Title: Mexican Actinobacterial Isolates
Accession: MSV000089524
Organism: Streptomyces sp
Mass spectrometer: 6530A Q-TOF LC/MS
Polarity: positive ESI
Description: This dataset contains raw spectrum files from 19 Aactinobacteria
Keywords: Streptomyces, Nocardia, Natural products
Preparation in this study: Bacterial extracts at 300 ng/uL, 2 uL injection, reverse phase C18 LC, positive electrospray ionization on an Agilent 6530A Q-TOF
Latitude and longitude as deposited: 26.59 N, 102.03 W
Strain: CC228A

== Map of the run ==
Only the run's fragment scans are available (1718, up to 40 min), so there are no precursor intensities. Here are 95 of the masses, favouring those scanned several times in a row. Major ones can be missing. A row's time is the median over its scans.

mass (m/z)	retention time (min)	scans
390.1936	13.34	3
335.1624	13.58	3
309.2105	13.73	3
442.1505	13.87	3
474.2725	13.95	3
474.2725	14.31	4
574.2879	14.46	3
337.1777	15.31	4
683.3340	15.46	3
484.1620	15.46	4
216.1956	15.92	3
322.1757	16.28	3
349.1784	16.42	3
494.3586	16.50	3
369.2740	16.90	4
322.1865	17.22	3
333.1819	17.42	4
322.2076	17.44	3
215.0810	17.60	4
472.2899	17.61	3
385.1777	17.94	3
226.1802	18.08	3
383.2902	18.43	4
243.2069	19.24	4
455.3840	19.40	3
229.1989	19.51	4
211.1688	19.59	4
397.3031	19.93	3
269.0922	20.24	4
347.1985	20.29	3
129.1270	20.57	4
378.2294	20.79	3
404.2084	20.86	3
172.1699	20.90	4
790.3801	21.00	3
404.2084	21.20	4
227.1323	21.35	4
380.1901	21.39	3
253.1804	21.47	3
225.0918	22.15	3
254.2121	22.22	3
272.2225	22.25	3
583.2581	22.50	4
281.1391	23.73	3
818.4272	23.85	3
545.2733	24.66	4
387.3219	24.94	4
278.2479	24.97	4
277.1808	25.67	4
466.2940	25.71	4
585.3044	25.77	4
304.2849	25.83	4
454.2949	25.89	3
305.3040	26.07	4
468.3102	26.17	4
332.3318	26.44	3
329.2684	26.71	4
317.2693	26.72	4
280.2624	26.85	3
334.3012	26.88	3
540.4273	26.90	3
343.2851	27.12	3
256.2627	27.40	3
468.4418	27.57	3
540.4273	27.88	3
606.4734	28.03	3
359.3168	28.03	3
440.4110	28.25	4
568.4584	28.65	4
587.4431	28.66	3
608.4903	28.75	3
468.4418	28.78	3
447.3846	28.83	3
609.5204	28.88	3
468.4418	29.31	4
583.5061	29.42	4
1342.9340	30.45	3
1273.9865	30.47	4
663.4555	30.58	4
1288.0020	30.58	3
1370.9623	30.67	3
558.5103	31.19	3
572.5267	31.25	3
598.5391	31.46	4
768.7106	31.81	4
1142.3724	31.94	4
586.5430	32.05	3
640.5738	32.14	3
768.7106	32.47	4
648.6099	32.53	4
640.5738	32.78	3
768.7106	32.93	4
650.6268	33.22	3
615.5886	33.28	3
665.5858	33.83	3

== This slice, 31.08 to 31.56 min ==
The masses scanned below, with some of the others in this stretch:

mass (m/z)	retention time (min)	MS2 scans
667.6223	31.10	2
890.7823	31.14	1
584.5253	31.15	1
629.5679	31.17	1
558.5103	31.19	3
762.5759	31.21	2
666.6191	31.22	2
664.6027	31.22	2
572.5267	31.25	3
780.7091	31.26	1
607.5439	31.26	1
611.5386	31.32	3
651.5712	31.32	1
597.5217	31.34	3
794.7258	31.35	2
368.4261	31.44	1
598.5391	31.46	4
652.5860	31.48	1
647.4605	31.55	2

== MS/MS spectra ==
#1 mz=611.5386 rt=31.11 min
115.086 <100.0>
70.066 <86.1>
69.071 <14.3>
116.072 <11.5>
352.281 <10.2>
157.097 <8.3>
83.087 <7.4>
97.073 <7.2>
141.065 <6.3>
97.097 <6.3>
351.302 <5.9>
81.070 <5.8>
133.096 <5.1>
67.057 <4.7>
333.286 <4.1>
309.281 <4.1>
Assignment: C36H71N2O5+; most likely C36H70N2O5 as [M+H]+. No structure assigned. Class: Carboxylic acids and derivatives.
Peak assignments:
- 351.302 C21H39N2O2+
- 309.281 C20H37O2+
- 157.097 C7H13N2O2+
- 141.065 C6H9N2O2+
- 133.096 C5H13N2O2+
- 116.072 C5H10NO2+
- 115.086 C5H11N2O+
- 83.087 C6H11+
- 81.070 C6H9+
- 70.066 C4H8N+
- 69.071 C5H9+
Ranked candidates for C36H70N2O5 [M+H]+:
- CCCCCCCCCCCCCCCC(=O)OC(CCCCCCC)CCCCCCC(=O)NC(CCCN)C(=O)O 9%
- CCCCCCCCCCCCCCCC(=O)OC(CCCCCCCCCCCC)CC(=O)NC(CCCN)C(=O)O (in silico) 6%
- not listed 85%

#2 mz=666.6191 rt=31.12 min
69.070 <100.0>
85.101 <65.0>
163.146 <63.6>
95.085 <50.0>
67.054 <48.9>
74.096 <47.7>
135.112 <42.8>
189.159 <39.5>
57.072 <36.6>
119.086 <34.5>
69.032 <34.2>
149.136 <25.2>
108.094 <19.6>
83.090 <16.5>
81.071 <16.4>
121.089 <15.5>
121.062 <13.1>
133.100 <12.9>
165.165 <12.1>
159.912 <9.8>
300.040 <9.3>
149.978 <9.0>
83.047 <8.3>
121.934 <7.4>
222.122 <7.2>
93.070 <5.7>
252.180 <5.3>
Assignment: Fragments with one fitting formula: 165.165 C12H21+, 85.101 C6H13+, 81.071 C6H9+, 74.096 C4H12N+, 69.070 C5H9+, 57.072 C4H9+.

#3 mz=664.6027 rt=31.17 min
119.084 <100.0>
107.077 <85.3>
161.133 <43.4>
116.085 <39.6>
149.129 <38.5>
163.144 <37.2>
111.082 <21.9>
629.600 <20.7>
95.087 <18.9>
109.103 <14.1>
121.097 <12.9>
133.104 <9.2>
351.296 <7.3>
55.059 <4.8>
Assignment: A weak lead: CE 18:3, C45H74O2, [M+NH4]+.
Peak assignments:
- 161.133 C12H17+
- 119.084 C9H11+
- 111.082 C7H11O+
- 109.103 C8H13+
- 95.087 C7H11+

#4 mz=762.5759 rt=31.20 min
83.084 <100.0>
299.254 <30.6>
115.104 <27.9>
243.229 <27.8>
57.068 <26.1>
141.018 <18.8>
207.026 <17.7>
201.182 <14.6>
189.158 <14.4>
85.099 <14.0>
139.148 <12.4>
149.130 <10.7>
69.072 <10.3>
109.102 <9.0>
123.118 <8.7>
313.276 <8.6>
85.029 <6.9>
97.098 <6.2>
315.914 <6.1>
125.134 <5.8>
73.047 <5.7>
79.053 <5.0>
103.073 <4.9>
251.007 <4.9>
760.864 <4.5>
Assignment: Fragments with one fitting formula: 139.148 C10H19+, 125.134 C9H17+, 123.118 C9H15+, 109.102 C8H13+, 83.084 C6H11+, 57.068 C4H9+.

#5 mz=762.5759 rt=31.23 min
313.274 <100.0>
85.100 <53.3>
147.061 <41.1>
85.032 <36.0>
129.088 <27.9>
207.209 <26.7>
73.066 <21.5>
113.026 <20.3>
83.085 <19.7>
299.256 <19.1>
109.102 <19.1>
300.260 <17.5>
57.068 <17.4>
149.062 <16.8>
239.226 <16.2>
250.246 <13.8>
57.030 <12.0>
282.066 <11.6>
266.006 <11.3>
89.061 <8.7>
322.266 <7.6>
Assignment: Fragments with one fitting formula: 89.061 C4H9O2+, 85.100 C6H13+, 83.085 C6H11+.

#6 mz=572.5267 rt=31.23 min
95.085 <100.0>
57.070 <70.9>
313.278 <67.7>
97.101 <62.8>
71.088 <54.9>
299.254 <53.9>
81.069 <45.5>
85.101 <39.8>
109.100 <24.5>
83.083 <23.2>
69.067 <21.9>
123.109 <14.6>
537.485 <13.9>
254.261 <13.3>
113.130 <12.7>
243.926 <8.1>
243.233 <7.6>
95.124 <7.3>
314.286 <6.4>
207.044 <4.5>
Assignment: Ion formula C34H70NO5+; adduct and structure open. Class: Glycerolipids.
Peak assignments:
- 537.485 C34H65O4+ (loss of H2O + NH3)
- 314.286 C22H36N+
- 243.233 C15H31O2+
- 109.100 C8H13+
- 97.101 C7H13+
- 95.085 C7H11+
- 85.101 C6H13+
- 81.069 C6H9+
- 57.070 C4H9+

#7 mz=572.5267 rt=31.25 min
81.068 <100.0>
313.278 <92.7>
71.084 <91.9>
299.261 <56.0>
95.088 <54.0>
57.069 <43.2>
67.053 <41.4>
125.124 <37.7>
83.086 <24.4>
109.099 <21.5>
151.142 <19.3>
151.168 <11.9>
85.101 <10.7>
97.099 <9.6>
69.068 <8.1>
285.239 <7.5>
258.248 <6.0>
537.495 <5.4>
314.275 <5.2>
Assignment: Ion formula C34H70NO5+; adduct and structure open.
Peak assignments:
- 85.101 C6H13+
- 83.086 C6H11+
- 81.068 C6H9+
- 71.084 C5H11+
- 67.053 C5H7+
- 57.069 C4H9+

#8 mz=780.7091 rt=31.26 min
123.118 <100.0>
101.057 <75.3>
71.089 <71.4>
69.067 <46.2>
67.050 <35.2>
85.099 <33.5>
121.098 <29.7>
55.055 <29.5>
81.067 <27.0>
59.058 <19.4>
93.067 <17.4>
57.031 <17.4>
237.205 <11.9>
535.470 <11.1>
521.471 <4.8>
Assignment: Ion formula probably C48H94NO6+.

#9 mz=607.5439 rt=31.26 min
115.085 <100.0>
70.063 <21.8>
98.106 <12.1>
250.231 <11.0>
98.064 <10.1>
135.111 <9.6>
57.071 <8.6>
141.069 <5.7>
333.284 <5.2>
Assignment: Ion formula probably C37H71N2O4+. Another ion of the same compound would help confirm this.
Peak assignments:
- 141.069 C11H9+
- 135.111 C5H15N2O2+
- 115.085 C5H11N2O+
- 57.071 C4H9+

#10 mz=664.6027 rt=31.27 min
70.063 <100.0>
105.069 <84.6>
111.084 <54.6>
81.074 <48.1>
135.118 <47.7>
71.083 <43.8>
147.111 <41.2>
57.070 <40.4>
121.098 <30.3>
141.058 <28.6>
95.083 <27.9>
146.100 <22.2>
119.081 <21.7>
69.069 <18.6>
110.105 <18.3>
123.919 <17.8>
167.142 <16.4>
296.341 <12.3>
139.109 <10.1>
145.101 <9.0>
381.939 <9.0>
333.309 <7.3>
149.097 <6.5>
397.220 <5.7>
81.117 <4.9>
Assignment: Fragments with one fitting formula: 135.118 C10H15+, 69.069 C5H9+, 57.070 C4H9+.

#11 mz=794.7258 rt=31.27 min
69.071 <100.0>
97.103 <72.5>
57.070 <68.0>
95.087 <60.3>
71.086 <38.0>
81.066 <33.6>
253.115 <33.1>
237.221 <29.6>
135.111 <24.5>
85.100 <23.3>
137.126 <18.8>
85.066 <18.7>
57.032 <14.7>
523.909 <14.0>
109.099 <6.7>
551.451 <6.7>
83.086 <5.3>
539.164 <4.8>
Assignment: Ion formula probably C49H96NO6+.
Peak assignments:
- 237.221 C16H29O+
- 95.087 C7H11+
- 85.100 C6H13+
- 85.066 C5H9O+
- 83.086 C6H11+
- 71.086 C5H11+
- 69.071 C5H9+
- 57.070 C4H9+
- 57.032 C3H5O+

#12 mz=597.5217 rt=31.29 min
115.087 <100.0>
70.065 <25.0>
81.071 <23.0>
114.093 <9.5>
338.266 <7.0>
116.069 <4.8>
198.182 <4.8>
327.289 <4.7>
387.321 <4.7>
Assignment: C35H69N2O5+; most likely C35H68N2O5 as [M+H]+. No structure assigned. Class: Carboxylic acids and derivatives.
Peak assignments:
- 387.321 C21H43N2O4+
- 338.266 C20H36NO3+
- 327.289 C20H39O3+
- 116.069 C5H10NO2+
- 115.087 C5H11N2O+
- 114.093 C6H12NO+
- 81.071 C6H9+
- 70.065 C4H8N+
Ranked candidates for C35H68N2O5 [M+H]+:
- 5-amino-2-(9-dodecanoyloxyoctadecanoylamino)pentanoic acid, CCCCCCCCCCCC(=O)OC(CCCCCCCCC)CCCCCCCC(=O)NC(CCCN)C(=O)O 13%
- 5-amino-2-(9-decanoyloxyicosanoylamino)pentanoic acid, CCCCCCCCCCCC(CCCCCCCC(=O)NC(CCCN)C(=O)O)OC(=O)CCCCCCCCC 12%
- 5-amino-2-(9-undecanoyloxynonadecanoylamino)pentanoic acid, CCCCCCCCCCC(=O)OC(CCCCCCCCCC)CCCCCCCC(=O)NC(CCCN)C(=O)O 11%
- CCCCCCCCCCCCCCCC(=O)OC(CCCCCC)CCCCCCC(=O)NC(CCCN)C(=O)O 4%
- not listed 60%

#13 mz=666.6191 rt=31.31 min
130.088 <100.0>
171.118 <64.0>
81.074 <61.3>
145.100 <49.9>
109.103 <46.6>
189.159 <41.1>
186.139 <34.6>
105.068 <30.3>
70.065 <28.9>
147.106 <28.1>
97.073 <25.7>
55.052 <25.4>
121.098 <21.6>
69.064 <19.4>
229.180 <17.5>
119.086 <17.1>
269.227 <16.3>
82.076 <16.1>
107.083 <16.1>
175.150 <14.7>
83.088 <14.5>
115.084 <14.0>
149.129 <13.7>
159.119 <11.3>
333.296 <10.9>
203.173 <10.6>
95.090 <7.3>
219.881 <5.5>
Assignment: Fragments with one fitting formula: 109.103 C8H13+, 70.065 C4H8N+, 55.052 C4H7+. Possible markers: 70.065 (proline immonium).

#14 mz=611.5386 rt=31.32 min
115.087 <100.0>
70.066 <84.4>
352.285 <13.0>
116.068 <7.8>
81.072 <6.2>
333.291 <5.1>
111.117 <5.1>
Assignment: C36H71N2O5+; most likely C36H70N2O5 as [M+H]+. No structure assigned. Class: Carboxylic acids and derivatives.
Peak assignments:
- 352.285 C21H38NO3+
- 333.291 C21H37N2O+
- 115.087 C5H11N2O+
- 111.117 C8H15+
- 81.072 C6H9+
- 70.066 C4H8N+
Ranked candidates for C36H70N2O5 [M+H]+:
- CCCCCCCCCCCCCC(CC(=O)NC(CCCN)C(=O)O)OC(=O)CCCCCCCCCCCC(C)C (in silico) 8%
- CC(C)CCCCCCCCCCCC(=O)OC(CCCCCCCCCCC(C)C)CC(=O)NC(CCCN)C(=O)O (in silico) 3%
- not listed 89%

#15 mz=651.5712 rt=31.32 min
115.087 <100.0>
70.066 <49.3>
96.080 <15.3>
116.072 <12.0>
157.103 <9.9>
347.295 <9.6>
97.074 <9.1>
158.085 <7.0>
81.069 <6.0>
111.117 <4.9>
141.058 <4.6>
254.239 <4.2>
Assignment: [M+H]+ of C39H74N2O5; a weak lead is CCCCCCCCC=CCCCCCCCCCCCC(=O)OC(CCCCC)CCCCCC(=O)NC(CCCN)C(=O)O or something close to it. Class: Carboxylic acids and derivatives.
Peak assignments:
- 347.295 C23H39O2+
- 116.072 C5H10NO2+
- 115.087 C5H11N2O+
- 111.117 C8H15+
- 96.080 C6H10N+
- 81.069 C6H9+
- 70.066 C4H8N+

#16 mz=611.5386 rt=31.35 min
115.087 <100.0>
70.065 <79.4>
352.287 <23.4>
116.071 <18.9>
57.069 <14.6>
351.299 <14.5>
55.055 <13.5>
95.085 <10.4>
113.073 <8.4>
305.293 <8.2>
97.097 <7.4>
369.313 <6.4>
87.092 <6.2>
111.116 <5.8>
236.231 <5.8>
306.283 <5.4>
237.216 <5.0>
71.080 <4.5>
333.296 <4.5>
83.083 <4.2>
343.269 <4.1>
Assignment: C36H71N2O5+; most likely C36H70N2O5 as [M+H]+. No structure assigned.
Peak assignments:
- 369.313 C21H41N2O3+
- 352.287 C21H38NO3+
- 351.299 C21H39N2O2+
- 305.293 C20H37N2+
- 116.071 C5H10NO2+
- 115.087 C5H11N2O+
- 113.073 C5H9N2O+
- 111.116 C8H15+
- 95.085 C7H11+
- 87.092 C4H11N2+
- 70.065 C4H8N+
- 57.069 C4H9+
- 55.055 C4H7+
Ranked candidates for C36H70N2O5 [M+H]+:
- CCCCCCCCCCCCCC(CC(=O)NC(CCCN)C(=O)O)OC(=O)CCCCCCCCCCCC(C)C (in silico) 9%
- NAOrn 15:0/16:0, CCCCCCCCCCCCCCC(=O)OC(CCCCCCCC)CCCCCCC(=O)NC(CCCN)C(=O)O 5%
- CC(C)CCCCCCCCCCCC(=O)OC(CCCCCCCCCCC(C)C)CC(=O)NC(CCCN)C(=O)O (in silico) 3%
- not listed 83%

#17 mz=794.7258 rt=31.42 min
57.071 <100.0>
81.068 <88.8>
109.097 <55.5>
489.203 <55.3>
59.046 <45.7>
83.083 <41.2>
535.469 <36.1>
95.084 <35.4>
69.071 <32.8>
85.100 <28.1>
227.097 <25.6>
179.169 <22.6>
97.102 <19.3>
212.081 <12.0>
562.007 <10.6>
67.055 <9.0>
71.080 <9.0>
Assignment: Ion formula probably C49H96NO6+.
Peak assignments:
- 535.469 C34H63O4+
- 97.102 C7H13+
- 95.084 C7H11+
- 85.100 C6H13+
- 81.068 C6H9+
- 69.071 C5H9+
- 67.055 C5H7+
- 57.071 C4H9+

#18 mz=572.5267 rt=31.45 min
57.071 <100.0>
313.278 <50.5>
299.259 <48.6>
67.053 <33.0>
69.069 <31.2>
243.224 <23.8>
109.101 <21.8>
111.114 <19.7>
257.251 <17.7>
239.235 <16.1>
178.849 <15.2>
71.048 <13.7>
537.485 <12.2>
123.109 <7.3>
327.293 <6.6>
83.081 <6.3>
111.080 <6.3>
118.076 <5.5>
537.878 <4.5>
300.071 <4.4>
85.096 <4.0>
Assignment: Ion formula C34H70NO5+; adduct and structure open. Class: Glycerolipids.
Peak assignments:
- 537.485 C34H65O4+ (loss of H2O + NH3)
- 327.293 C20H39O3+
- 299.259 C18H35O3+
- 239.235 C16H31O+
- 111.080 C7H11O+
- 109.101 C8H13+
- 71.048 C4H7O+
- 69.069 C5H9+
- 67.053 C5H7+
- 57.071 C4H9+

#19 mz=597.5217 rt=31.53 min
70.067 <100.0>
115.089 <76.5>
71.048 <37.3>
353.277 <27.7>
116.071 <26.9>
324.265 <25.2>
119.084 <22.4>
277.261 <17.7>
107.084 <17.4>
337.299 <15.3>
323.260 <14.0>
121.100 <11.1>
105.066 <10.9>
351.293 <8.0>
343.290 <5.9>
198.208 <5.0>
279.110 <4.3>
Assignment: C35H69N2O5+; most likely C35H68N2O5 as [M+H]+. No structure assigned. Class: Carboxylic acids and derivatives. A better scan would help confirm this.
Peak assignments:
- 353.277 C20H37N2O3+
- 351.293 C22H39O3+
- 323.260 C20H35O3+
- 277.261 C18H33N2+
- 121.100 C9H13+
- 116.071 C5H10NO2+
- 107.084 C8H11+
- 105.066 C3H9N2O2+
- 71.048 C4H7O+
- 70.067 C4H8N+
Ranked candidates for C35H68N2O5 [M+H]+:
- CCCCCCCCCCCCCCCC(=O)OC(CCCCCCCCCCC)CC(=O)NC(CCCN)C(=O)O (in silico) 14%
- CCCCCCCCCCCCCCCC(=O)OC(CCCCCC)CCCCCCC(=O)NC(CCCN)C(=O)O 11%
- not listed 75%

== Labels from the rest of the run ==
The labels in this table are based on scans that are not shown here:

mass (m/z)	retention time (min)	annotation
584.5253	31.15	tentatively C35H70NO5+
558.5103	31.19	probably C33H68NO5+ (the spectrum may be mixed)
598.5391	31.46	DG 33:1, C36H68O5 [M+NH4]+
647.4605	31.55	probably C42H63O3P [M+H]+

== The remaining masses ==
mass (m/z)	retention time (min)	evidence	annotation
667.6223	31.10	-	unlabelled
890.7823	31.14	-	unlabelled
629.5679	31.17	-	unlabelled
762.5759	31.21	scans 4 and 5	unlabelled
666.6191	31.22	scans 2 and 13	unlabelled
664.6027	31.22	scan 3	tentatively CE 18:3, C45H74O2 [M+NH4]+
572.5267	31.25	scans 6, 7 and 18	C34H70NO5+
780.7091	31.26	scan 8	tentatively C48H94NO6+
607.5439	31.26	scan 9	tentatively C37H71N2O4+
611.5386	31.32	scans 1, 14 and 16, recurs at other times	probably C36H70N2O5 [M+H]+ (perhaps background, or a peak's tail)
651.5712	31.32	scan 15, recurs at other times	tentatively CCCCCCCCC=CCCCCCCCCCCCC(=O)OC(CCCCC)CCCCCC(=O)NC(CCCN)C(=O)O or an isomer, C39H74N2O5 [M+H]+ (perhaps background, or a peak's tail)
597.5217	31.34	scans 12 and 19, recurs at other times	probably C35H68N2O5 [M+H]+ (perhaps background, or a peak's tail)
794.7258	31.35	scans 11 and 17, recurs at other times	tentatively C49H96NO6+ (perhaps background, or a peak's tail)
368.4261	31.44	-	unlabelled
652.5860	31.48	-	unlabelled